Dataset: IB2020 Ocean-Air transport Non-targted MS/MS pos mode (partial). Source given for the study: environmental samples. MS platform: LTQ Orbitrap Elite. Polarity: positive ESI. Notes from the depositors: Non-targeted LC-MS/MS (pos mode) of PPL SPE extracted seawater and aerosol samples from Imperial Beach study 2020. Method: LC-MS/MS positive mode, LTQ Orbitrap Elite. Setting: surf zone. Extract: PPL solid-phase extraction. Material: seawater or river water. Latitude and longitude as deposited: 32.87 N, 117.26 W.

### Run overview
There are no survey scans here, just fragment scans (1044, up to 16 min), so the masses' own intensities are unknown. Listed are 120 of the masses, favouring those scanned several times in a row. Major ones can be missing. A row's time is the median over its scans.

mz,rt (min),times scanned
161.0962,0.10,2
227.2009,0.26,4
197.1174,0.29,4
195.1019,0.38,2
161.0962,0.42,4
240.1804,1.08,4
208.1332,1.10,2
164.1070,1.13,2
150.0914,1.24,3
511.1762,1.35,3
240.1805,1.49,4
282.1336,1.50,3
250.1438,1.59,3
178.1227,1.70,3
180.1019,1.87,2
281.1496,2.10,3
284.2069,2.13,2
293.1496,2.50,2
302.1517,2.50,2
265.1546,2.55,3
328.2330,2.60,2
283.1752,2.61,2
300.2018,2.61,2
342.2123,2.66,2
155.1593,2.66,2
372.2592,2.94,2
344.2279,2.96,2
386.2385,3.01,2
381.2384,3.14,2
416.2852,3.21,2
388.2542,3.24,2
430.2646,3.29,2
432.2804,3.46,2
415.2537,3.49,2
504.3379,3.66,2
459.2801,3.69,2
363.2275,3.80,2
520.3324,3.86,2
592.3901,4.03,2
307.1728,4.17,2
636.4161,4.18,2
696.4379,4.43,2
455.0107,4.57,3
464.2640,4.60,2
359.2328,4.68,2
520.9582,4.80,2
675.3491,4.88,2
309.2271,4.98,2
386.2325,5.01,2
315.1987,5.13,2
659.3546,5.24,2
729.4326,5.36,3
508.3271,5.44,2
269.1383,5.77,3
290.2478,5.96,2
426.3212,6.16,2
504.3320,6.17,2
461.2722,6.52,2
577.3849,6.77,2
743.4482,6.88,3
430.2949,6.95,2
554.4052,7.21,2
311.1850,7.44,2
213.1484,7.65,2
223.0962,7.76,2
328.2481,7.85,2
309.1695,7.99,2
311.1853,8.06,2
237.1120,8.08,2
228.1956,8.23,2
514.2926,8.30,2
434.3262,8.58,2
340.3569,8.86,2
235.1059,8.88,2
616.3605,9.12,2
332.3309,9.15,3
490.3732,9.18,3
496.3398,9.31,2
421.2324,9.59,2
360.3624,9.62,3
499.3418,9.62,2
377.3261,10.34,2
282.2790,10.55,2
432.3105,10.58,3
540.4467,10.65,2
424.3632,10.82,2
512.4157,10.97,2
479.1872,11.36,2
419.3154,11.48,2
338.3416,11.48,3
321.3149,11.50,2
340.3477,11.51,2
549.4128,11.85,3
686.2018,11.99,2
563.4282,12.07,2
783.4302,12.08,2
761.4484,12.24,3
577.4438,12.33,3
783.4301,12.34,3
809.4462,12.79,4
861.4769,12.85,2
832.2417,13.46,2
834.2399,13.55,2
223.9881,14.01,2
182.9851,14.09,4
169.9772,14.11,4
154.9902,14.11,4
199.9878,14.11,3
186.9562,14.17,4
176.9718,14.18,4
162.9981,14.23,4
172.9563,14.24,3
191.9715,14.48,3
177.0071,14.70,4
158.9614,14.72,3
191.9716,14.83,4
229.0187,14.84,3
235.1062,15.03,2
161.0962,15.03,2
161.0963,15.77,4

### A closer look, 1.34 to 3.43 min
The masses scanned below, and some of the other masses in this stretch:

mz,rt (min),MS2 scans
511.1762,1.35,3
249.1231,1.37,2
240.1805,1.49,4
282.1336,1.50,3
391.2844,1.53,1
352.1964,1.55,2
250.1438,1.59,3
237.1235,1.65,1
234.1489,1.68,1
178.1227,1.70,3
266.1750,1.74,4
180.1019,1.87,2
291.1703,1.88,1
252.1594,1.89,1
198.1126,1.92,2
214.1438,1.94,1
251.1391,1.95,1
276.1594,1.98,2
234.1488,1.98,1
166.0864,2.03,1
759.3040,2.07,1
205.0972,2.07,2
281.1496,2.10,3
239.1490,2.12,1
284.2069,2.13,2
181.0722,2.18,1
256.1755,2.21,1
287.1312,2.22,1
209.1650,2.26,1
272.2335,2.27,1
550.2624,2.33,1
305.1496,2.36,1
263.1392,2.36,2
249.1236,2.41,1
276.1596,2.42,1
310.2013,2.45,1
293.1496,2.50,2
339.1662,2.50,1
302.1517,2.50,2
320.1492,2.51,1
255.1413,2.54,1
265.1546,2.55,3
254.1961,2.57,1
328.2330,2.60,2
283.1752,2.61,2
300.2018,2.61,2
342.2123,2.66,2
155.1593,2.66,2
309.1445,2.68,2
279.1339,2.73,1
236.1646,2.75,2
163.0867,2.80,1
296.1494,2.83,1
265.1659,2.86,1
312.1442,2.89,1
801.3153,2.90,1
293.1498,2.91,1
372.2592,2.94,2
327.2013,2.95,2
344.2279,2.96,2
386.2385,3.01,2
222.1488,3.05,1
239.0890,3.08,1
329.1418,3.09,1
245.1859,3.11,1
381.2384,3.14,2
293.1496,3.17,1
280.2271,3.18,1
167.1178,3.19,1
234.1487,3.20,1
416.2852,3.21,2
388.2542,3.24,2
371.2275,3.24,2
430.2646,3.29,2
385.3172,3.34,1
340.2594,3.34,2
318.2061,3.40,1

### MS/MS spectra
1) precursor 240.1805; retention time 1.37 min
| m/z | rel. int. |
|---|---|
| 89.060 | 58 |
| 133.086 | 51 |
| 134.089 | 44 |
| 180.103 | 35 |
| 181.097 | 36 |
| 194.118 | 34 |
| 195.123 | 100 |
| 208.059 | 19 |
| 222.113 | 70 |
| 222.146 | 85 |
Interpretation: Ion formula C10H26NO5+; adduct and structure open. This scan alone may not settle the call.

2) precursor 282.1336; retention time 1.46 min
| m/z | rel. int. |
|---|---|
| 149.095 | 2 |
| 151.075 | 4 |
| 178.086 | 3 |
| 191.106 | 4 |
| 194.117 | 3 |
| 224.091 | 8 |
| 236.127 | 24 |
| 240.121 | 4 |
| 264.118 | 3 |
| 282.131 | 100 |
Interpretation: Likely formula C14H19NO5 ([M+H]+, ion C14H20NO5+). (p = 0.94).
Assigned peaks: 282.131: C14H20NO5+ precursor; 236.127: C13H18NO3+ loss of CH2O2; 224.091: C11H14NO4+ loss of C3H6O; 194.117: C11H16NO2+ loss of C3H4O3; 191.106: C12H15O2+ loss of C2H5NO3; 178.086: C10H12NO2+; 151.075: C9H11O2+; 149.095: C10H13O+

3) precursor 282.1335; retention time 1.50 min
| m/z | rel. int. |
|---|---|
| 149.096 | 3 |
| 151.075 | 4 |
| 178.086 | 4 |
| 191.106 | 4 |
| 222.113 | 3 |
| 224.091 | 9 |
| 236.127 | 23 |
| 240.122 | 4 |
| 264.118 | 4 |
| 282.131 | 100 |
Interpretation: Likely formula C14H19NO5 ([M+H]+, ion C14H20NO5+). (p = 0.96). Likely class: Carboxylic acids and derivatives.
Assigned peaks: 282.131: C14H20NO5+ precursor; 240.122: C12H18NO4+ loss of C2H2O; 236.127: C13H18NO3+ loss of CH2O2; 224.091: C11H14NO4+ loss of C3H6O; 191.106: C12H15O2+ loss of C2H5NO3; 178.086: C10H12NO2+; 151.075: C9H11O2+; 149.096: C10H13O+

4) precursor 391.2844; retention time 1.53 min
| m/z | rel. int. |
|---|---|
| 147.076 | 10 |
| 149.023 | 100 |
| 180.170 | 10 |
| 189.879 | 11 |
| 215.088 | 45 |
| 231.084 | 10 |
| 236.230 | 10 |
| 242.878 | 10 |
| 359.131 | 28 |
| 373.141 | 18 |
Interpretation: Likely formula C24H38O4 ([M+H]+, ion C24H39O4+).

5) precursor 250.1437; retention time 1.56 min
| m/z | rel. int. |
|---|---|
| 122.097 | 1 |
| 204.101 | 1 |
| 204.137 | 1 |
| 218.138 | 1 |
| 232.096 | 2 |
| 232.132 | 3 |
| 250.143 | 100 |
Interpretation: Ion formula C14H20NO3+; adduct and structure open. (p = 0.98).
Assigned peaks: 250.143: C14H20NO3+ precursor; 232.132: C14H18NO2+ loss of H2O; 204.137: C13H18NO+ loss of CH2O2; 204.101: C12H14NO2+ loss of C2H6O; 122.097: C8H12N+

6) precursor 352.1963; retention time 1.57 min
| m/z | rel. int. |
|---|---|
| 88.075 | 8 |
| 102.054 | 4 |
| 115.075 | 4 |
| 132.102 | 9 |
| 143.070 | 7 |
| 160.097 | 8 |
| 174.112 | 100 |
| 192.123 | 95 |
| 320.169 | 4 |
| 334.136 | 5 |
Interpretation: Likely formula C15H29NO8 ([M+H]+, ion C15H30NO8+). (p = 0.90).
Structure candidates for C15H29NO8 [M+H]+, most likely first: COC1COC(OC2C(C)OC(O)C(O)C2N(C)C)C(OC)C1O (9%); COC1C(O)C(C)OC(OC2C(C)OC(O)C(O)C2N(C)C)C1O (in silico) (6%); COC1C(OC2C(O)OC(C)C(O)C2N(C)C)OC(C)C(O)C1O (in silico) (3%); not listed (82%)
Assigned peaks: 192.123: C8H18NO4+; 174.112: C8H16NO3+; 160.097: C7H14NO3+; 143.070: C7H11O3+; 132.102: C6H14NO2+; 102.054: C4H8NO2+; 88.075: C4H10NO+

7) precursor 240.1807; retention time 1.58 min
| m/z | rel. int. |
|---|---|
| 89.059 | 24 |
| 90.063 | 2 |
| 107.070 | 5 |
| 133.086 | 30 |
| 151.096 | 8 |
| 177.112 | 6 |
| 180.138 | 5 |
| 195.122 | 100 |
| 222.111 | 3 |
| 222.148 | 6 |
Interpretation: Likely 3,6,9,12-Tetraoxatetradecan-1-ol, CCOCCOCCOCCOCCO (C10H22O5, [M+NH4]+). (p = 0.72).
Structure candidates for C10H22O5 [M+NH4]+, most likely first: 3,6,9,12-Tetraoxatetradecan-1-ol, CCOCCOCCOCCOCCO (72%); not listed (28%)
Assigned peaks: 195.122: C8H19O5+ loss of C2H7N; 177.112: C8H17O4+; 151.096: C6H15O4+ (piece *OCCOCCOCCO); 107.070: C4H11O3+ (piece *OCCOCCO); 89.059: C4H9O2+

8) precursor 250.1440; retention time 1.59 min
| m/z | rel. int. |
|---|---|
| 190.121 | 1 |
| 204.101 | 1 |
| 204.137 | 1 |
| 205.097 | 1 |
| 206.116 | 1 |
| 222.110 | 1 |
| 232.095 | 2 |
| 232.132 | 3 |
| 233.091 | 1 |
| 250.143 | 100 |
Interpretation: Ion formula C14H20NO3+; adduct and structure open. (p = 1.00).
Assigned peaks: 250.143: C14H20NO3+ precursor; 232.132: C14H18NO2+ loss of H2O; 206.116: C12H16NO2+ loss of C2H4O; 204.137: C13H18NO+ loss of CH2O2; 204.101: C12H14NO2+ loss of C2H6O; 190.121: C12H16NO+ loss of C2H4O2

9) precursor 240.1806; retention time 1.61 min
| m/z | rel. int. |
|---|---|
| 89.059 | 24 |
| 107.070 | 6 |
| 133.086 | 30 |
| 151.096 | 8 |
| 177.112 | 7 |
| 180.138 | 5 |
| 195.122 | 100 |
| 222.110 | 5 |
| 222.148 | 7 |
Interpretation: Likely 3,6,9,12-Tetraoxatetradecan-1-ol, CCOCCOCCOCCOCCO (C10H22O5, [M+NH4]+). (p = 0.72).
Structure candidates for C10H22O5 [M+NH4]+, most likely first: 3,6,9,12-Tetraoxatetradecan-1-ol, CCOCCOCCOCCOCCO (72%); not listed (28%)
Assigned peaks: 195.122: C8H19O5+ loss of C2H7N; 177.112: C8H17O4+; 151.096: C6H15O4+ (piece *OCCOCCOCCO); 107.070: C4H11O3+ (piece *OCCOCCO); 89.059: C4H9O2+

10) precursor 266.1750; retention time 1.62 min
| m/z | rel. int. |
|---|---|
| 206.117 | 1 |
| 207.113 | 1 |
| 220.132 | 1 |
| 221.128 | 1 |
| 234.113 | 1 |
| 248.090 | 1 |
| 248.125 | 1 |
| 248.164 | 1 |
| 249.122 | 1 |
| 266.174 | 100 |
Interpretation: Best ion formula, uncertain: C15H24NO3+.

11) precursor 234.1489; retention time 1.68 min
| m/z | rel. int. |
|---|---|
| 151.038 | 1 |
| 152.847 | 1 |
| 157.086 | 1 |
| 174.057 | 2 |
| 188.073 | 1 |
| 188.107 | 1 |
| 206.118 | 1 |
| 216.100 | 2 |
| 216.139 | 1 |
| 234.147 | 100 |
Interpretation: Best ion formula, uncertain: C14H20NO2+.

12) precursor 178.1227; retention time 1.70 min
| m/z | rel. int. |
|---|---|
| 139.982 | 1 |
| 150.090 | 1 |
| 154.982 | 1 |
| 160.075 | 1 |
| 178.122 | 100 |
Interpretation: Best ion formula, uncertain: C11H16NO+.

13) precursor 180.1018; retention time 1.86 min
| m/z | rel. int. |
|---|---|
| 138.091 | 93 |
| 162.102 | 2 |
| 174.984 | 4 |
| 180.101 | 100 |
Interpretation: Likely formula C10H13NO2 ([M+H]+, ion C10H14NO2+). (p = 0.77).
Assigned peaks: 180.101: C10H14NO2+ precursor; 138.091: C8H12NO+ loss of C2H2O

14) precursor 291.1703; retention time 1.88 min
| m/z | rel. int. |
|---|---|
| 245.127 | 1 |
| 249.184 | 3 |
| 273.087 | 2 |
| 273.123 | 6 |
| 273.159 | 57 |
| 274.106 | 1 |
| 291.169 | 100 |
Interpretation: Tentatively Procaterol, CCC(NC(C)C)C(O)c1ccc(O)c2nc(O)ccc12 or a related isomer (C16H22N2O3, [M+H]+). (p = 0.62).
Structure candidates for C16H22N2O3 [M+H]+, most likely first: Procaterol, CCC(NC(C)C)C(O)c1ccc(O)c2nc(O)ccc12 (39%); CC1CC23NC4CCN2C(=O)CCC32C(CC(=O)C42)C1O (in silico) (3%); not listed (58%)
Assigned peaks: 291.169: C16H23N2O3+ precursor; 273.159: C16H21N2O2+ loss of H2O

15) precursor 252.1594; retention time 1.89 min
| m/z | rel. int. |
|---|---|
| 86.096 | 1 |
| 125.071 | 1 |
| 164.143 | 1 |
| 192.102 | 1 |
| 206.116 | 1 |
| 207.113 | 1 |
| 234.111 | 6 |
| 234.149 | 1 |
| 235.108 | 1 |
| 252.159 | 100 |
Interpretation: Best ion formula, uncertain: C14H22NO3+. This spectrum alone may not be enough to confirm it.

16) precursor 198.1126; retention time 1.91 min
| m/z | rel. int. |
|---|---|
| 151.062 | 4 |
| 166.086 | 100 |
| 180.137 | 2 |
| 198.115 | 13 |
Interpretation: Likely formula C10H15NO3 ([M+H]+, ion C10H16NO3+). (p = 0.96).
Assigned peaks: 166.086: C9H12NO2+ loss of CH4O

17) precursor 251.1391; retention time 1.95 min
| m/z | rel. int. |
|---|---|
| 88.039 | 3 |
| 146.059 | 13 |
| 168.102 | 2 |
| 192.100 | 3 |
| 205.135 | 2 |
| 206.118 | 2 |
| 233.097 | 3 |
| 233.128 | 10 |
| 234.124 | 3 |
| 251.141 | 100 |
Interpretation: Losses from the precursor: H2O to 233.128, CH3NO to 206.118. Ranked ion formulas (unconfirmed): C13H19N2O3+, score 0.90. If right, neutral C13H18N2O3, [M+H]+. Assuming C13H19N2O3+: peaks explained: 233.128 C13H17N2O2+, 192.100 C11H14NO2+, 168.102 C9H14NO2+, 146.059 C9H8NO+, 88.039 C3H6NO2+.

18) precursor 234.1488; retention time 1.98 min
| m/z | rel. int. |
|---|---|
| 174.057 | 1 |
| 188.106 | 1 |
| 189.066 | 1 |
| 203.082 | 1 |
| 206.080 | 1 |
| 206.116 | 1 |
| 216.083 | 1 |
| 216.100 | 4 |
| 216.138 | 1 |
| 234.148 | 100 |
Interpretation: Best ion formula, uncertain: C14H20NO2+.

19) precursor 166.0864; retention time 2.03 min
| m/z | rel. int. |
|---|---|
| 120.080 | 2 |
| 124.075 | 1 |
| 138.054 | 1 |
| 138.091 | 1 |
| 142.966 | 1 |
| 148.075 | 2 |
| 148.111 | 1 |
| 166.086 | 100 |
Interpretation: Ion formula C9H12NO2+; adduct and structure open. This scan alone may not settle the call. (p = 0.96).
Assigned peaks: 166.086: C9H12NO2+ precursor; 148.075: C9H10NO+ loss of H2O; 138.091: C8H12NO+ loss of CO; 138.054: C7H8NO2+ loss of C2H4; 124.075: C7H10NO+ loss of C2H2O; 120.080: C8H10N+ loss of CH2O2

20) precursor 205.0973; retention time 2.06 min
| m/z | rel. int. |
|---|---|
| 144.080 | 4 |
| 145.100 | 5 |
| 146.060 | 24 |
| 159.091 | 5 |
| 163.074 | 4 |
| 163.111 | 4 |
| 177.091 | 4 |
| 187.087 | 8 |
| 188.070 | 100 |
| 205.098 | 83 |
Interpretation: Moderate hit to Tryptophan, NC(Cc1c[nH]c2ccccc12)C(=O)O; C11H12N2O2 as [M+H]+. The formula is firmer than the structure. Alternative with the same formula: O=C(O)CNCc1c[nH]c2ccccc12.
Assigned peaks: 205.098: C11H13N2O2+ precursor; 188.070: C11H10NO2+ loss of NH3; 159.091: C10H11N2+ loss of CH2O2; 146.060: C9H8NO+ loss of C2H5NO; 144.080: C10H10N+ loss of CH3NO2

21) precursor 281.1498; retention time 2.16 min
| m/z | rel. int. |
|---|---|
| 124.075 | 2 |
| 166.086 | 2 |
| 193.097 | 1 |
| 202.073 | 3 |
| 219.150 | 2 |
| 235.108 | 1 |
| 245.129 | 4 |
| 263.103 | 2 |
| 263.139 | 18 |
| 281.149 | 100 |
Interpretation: Best ion formula, uncertain: C14H21N2O4+. (p = 0.80).
Structure candidates for C14H20N2O4 [M+H]+, most likely first: O=C(O)CCCCCCCC(=O)Nc1ncccc1O (in silico) (6%); CCC(C)C(N=Cc1c(CO)cnc(C)c1O)C(=O)O (4%); not listed (90%)
Assigned peaks: 281.149: C14H21N2O4+ precursor; 263.139: C14H19N2O3+ loss of H2O; 202.073: C11H10N2O2+•; 193.097: C10H13N2O2+ loss of C4H8O2; 166.086: C9H12NO2+; 124.075: C7H10NO+

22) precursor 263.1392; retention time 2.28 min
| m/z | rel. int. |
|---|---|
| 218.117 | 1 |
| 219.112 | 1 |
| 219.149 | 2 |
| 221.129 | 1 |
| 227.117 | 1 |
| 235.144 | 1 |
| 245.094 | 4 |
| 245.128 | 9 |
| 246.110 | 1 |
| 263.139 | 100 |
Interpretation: Ion formula C14H19N2O3+; adduct and structure open. (p = 0.99).
Assigned peaks: 263.139: C14H19N2O3+ precursor; 245.128: C14H17N2O2+ loss of H2O; 235.144: C13H19N2O2+ loss of CO; 227.117: C14H15N2O+ loss of 2 H2O; 219.149: C13H19N2O+ loss of CO2; 219.112: C12H15N2O2+ loss of C2H4O; 218.117: C13H16NO2+ loss of CH3NO

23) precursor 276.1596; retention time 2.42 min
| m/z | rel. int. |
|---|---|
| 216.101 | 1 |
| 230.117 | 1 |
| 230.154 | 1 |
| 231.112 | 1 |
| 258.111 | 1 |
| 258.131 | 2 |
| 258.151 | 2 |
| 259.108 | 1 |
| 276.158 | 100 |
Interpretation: Best ion formula, uncertain: C16H22NO3+. This spectrum alone may not be enough to confirm it.

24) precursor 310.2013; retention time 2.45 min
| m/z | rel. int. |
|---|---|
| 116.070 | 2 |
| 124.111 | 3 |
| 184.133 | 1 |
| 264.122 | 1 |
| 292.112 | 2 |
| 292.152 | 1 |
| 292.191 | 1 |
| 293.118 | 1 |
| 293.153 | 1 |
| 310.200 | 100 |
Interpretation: Ion formula C17H28NO4+; adduct and structure open.

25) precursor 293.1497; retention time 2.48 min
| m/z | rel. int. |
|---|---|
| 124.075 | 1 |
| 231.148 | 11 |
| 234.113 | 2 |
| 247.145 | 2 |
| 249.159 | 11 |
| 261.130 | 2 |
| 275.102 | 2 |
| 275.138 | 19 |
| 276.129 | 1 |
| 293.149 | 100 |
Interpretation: Ion formula C15H21N2O4+; adduct and structure open. (p = 1.00).
Assigned peaks: 293.149: C15H21N2O4+ precursor; 275.138: C15H19N2O3+ loss of H2O; 249.159: C14H21N2O2+ loss of CO2; 231.148: C14H19N2O+ loss of CH2O3; 124.075: C7H10NO+

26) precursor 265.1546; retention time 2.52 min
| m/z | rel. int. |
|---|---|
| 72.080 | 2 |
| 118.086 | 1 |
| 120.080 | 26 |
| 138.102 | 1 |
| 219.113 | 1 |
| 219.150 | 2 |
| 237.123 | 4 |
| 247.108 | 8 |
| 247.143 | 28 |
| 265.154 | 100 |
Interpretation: Likely formula C14H20N2O3 ([M+H]+, ion C14H21N2O3+). (p = 0.97).
Assigned peaks: 265.154: C14H21N2O3+ precursor; 247.143: C14H19N2O2+ loss of H2O; 237.123: C12H17N2O3+ loss of C2H4; 120.080: C8H10N+; 72.080: C4H10N+

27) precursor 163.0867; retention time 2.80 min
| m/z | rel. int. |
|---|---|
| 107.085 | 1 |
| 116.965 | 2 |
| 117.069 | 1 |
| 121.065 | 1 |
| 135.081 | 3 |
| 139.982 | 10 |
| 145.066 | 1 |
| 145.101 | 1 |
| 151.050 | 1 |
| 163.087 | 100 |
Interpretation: Best ion formula, uncertain: C9H11N2O+.

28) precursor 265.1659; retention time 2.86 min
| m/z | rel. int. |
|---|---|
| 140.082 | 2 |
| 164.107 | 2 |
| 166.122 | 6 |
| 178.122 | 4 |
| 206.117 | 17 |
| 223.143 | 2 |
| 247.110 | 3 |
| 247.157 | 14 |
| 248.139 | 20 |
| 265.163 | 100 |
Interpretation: Losses from the precursor: NH3 to 248.139. Small ions: 166.122 C10H16NO+, 164.107 C10H14NO+, 140.082 C6H10N3O+.

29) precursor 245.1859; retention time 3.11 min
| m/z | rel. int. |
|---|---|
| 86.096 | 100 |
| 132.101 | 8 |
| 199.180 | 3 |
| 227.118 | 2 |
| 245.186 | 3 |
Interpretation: Tentatively Leucylleucine, CC(C)CC(N)C(=O)NC(CC(C)C)C(=O)O or a related isomer (C12H24N2O3, [M+H]+). (p = 0.53).
Assigned peaks: 245.186: C12H25N2O3+ precursor; 132.101: C6H14NO2+; 86.096: C5H12N+

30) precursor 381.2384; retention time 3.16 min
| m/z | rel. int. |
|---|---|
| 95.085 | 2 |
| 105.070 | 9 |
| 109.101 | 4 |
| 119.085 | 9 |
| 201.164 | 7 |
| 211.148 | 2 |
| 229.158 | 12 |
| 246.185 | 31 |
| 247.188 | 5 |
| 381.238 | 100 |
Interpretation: Formula C20H32N2O5 ([M+H]+), rings plus double bonds: 6. No structure assigned.
Assigned peaks: 381.238: C20H33N2O5+ precursor; 246.185: C16H24NO+; 229.158: C16H21O+; 201.164: C15H21+; 119.085: C9H11+; 109.101: C8H13+; 105.070: C8H9+; 95.085: C7H11+

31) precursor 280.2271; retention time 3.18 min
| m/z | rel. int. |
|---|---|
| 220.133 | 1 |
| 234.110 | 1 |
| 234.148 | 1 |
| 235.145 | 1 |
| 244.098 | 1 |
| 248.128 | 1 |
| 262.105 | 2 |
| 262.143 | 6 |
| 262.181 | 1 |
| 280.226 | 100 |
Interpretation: Best ion formula, uncertain: C17H30NO2+. This spectrum alone may not be enough to confirm it.

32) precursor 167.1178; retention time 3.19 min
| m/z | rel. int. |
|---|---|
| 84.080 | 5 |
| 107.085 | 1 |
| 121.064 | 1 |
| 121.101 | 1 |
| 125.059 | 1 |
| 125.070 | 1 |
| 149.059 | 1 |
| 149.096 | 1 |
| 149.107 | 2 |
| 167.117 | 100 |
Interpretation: Likely formula C9H14N2O ([M+H]+, ion C9H15N2O+). (p = 0.83).
Assigned peaks: 167.117: C9H15N2O+ precursor; 149.107: C9H13N2+ loss of H2O; 125.070: C6H9N2O+ loss of C3H6; 121.064: C8H9O+ loss of CH6N2; 107.085: C8H11+ loss of CH4N2O; 84.080: C5H10N+ loss of C4H5NO

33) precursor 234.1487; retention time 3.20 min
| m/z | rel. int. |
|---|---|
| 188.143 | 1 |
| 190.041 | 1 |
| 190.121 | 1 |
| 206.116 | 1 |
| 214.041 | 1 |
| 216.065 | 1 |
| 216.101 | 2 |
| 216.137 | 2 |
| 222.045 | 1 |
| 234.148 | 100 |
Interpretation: Ion formula C14H20NO2+; adduct and structure open.

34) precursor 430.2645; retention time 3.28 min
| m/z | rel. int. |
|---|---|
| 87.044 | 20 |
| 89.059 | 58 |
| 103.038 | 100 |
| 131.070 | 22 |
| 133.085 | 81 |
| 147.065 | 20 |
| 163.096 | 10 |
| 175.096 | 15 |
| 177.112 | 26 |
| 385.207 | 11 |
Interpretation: Likely formula C18H36O10 ([M+NH4]+, ion C18H40NO10+). (p = 0.93).
Structure candidates for C18H36O10 [M+NH4]+, most likely first: CCOC(=O)COCCOCCOCCOCCOCCOCCOCCO (35%); COC(=O)CCOCCOCCOCCOCCOCCOCCOCCO (13%); not listed (52%)
Assigned peaks: 177.112: C8H17O4+; 175.096: C8H15O4+; 163.096: C7H15O4+; 147.065: C6H11O4+; 133.085: C6H13O3+; 131.070: C6H11O3+; 103.038: C4H7O3+; 89.059: C4H9O2+; 87.044: C4H7O2+

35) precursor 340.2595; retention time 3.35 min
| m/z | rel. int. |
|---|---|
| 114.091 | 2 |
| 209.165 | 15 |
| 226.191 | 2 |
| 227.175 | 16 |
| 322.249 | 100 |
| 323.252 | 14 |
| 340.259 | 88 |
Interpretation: Ion formula C18H34N3O3+; adduct and structure open. (p = 1.00).
Assigned peaks: 340.259: C18H34N3O3+ precursor; 322.249: C18H32N3O2+ loss of H2O; 227.175: C12H23N2O2+; 209.165: C12H21N2O+

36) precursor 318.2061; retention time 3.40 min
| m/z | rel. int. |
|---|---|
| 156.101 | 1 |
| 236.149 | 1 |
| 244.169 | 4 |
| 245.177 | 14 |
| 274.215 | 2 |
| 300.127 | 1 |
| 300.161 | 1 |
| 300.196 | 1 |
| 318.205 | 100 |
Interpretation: Ion formula C19H28NO3+; adduct and structure open. (p = 1.00).
Assigned peaks: 318.205: C19H28NO3+ precursor; 274.215: C18H28NO+ loss of CO2; 245.177: C16H23NO+•; 244.169: C16H22NO+ loss of C3H6O2; 156.101: C8H14NO2+

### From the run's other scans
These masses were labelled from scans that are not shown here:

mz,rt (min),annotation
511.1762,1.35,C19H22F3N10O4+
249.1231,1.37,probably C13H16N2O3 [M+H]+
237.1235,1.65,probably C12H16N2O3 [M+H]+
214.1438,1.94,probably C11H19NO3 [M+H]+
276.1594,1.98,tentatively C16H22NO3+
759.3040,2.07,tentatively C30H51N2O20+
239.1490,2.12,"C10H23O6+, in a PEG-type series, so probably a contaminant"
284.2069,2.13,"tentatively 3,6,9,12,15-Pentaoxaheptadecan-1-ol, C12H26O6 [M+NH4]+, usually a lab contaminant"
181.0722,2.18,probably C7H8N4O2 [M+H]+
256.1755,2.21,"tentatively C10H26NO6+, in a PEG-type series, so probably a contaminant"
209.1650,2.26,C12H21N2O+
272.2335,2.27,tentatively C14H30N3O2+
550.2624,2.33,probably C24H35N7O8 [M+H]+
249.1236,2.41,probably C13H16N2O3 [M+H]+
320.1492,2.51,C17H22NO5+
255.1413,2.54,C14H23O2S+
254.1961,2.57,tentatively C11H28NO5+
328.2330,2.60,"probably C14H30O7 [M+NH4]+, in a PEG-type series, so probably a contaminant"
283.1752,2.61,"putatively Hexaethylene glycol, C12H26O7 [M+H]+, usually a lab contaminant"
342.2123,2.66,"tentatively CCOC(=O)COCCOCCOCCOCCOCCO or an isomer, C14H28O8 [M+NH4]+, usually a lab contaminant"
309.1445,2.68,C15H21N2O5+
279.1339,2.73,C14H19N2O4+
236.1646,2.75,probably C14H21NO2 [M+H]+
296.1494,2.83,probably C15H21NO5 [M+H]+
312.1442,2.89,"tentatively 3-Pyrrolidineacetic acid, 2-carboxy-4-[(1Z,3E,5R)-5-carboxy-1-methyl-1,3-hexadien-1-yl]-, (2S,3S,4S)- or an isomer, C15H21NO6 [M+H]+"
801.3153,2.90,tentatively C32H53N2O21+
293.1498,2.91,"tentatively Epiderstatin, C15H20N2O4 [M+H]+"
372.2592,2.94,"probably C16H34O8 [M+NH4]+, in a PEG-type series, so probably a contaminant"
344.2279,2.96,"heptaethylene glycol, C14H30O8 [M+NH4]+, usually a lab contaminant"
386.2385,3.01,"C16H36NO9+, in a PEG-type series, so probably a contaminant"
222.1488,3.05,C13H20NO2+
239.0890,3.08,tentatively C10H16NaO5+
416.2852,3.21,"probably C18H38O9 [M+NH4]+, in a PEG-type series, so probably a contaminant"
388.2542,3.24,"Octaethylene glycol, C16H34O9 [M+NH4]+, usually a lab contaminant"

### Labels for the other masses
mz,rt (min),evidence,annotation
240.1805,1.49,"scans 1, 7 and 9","likely 3,6,9,12-Tetraoxatetradecan-1-ol, C10H22O5 [M+NH4]+, usually a lab contaminant"
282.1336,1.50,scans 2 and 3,probably C14H19NO5 [M+H]+
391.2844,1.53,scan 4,probably C24H38O4 [M+H]+
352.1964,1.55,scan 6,probably C15H29NO8 [M+H]+
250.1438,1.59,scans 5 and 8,C14H20NO3+
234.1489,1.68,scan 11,tentatively C14H20NO2+
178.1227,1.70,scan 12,tentatively C11H16NO+
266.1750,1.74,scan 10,tentatively C15H24NO3+
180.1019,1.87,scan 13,probably C10H13NO2 [M+H]+
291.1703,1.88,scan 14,"tentatively Procaterol or an isomer, C16H22N2O3 [M+H]+"
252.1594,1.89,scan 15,tentatively C14H22NO3+
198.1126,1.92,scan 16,probably C10H15NO3 [M+H]+
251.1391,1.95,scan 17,unknown
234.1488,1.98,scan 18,tentatively C14H20NO2+
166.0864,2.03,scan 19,probably C9H12NO2+
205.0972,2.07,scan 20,"tentatively Tryptophan or an isomer, C11H12N2O2 [M+H]+"
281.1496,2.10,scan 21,tentatively C14H21N2O4+
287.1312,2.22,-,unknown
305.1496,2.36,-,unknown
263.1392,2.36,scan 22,C14H19N2O3+
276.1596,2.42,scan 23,tentatively C16H22NO3+
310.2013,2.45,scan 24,probably C17H28NO4+
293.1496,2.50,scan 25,C15H21N2O4+
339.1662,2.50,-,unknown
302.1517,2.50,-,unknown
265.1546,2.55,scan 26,probably C14H20N2O3 [M+H]+
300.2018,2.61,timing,"probably [M+NH4]+ of the molecule that gives 283.1752 (putatively Hexaethylene glycol), usually a lab contaminant"
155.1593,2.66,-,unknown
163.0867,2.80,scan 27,tentatively C9H11N2O+
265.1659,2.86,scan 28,unknown
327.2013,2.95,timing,"probably [M+H]+ of the molecule that gives 344.2279 (heptaethylene glycol), usually a lab contaminant"
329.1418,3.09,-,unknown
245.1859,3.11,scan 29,"tentatively Leucylleucine or an isomer, C12H24N2O3 [M+H]+"
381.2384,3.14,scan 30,probably C20H32N2O5 [M+H]+
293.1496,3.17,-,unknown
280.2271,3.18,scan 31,tentatively C17H30NO2+
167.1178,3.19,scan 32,probably C9H14N2O [M+H]+
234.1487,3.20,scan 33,probably C14H20NO2+
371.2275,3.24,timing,"probably [M+H]+ of the molecule that gives 388.2542 (Octaethylene glycol), usually a lab contaminant"
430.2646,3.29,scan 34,"probably C18H36O10 [M+NH4]+, in a PEG-type series, so probably a contaminant"
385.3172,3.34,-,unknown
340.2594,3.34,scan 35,C18H34N3O3+
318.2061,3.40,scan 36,C19H28NO3+

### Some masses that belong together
- At 2.61 min, 2 masses probably come from one molecule, putatively Hexaethylene glycol (C12H26O7), usually a lab contaminant: 283.1752 [M+H]+ and 300.2018 [M+NH4]+.
- At 2.96 min, 2 masses probably come from one molecule, heptaethylene glycol (C14H30O8), usually a lab contaminant: 344.2279 [M+NH4]+ and 327.2013 [M+H]+.
- At 3.24 min, 2 masses probably come from one molecule, Octaethylene glycol (C16H34O9), usually a lab contaminant: 388.2542 [M+NH4]+ and 371.2275 [M+H]+.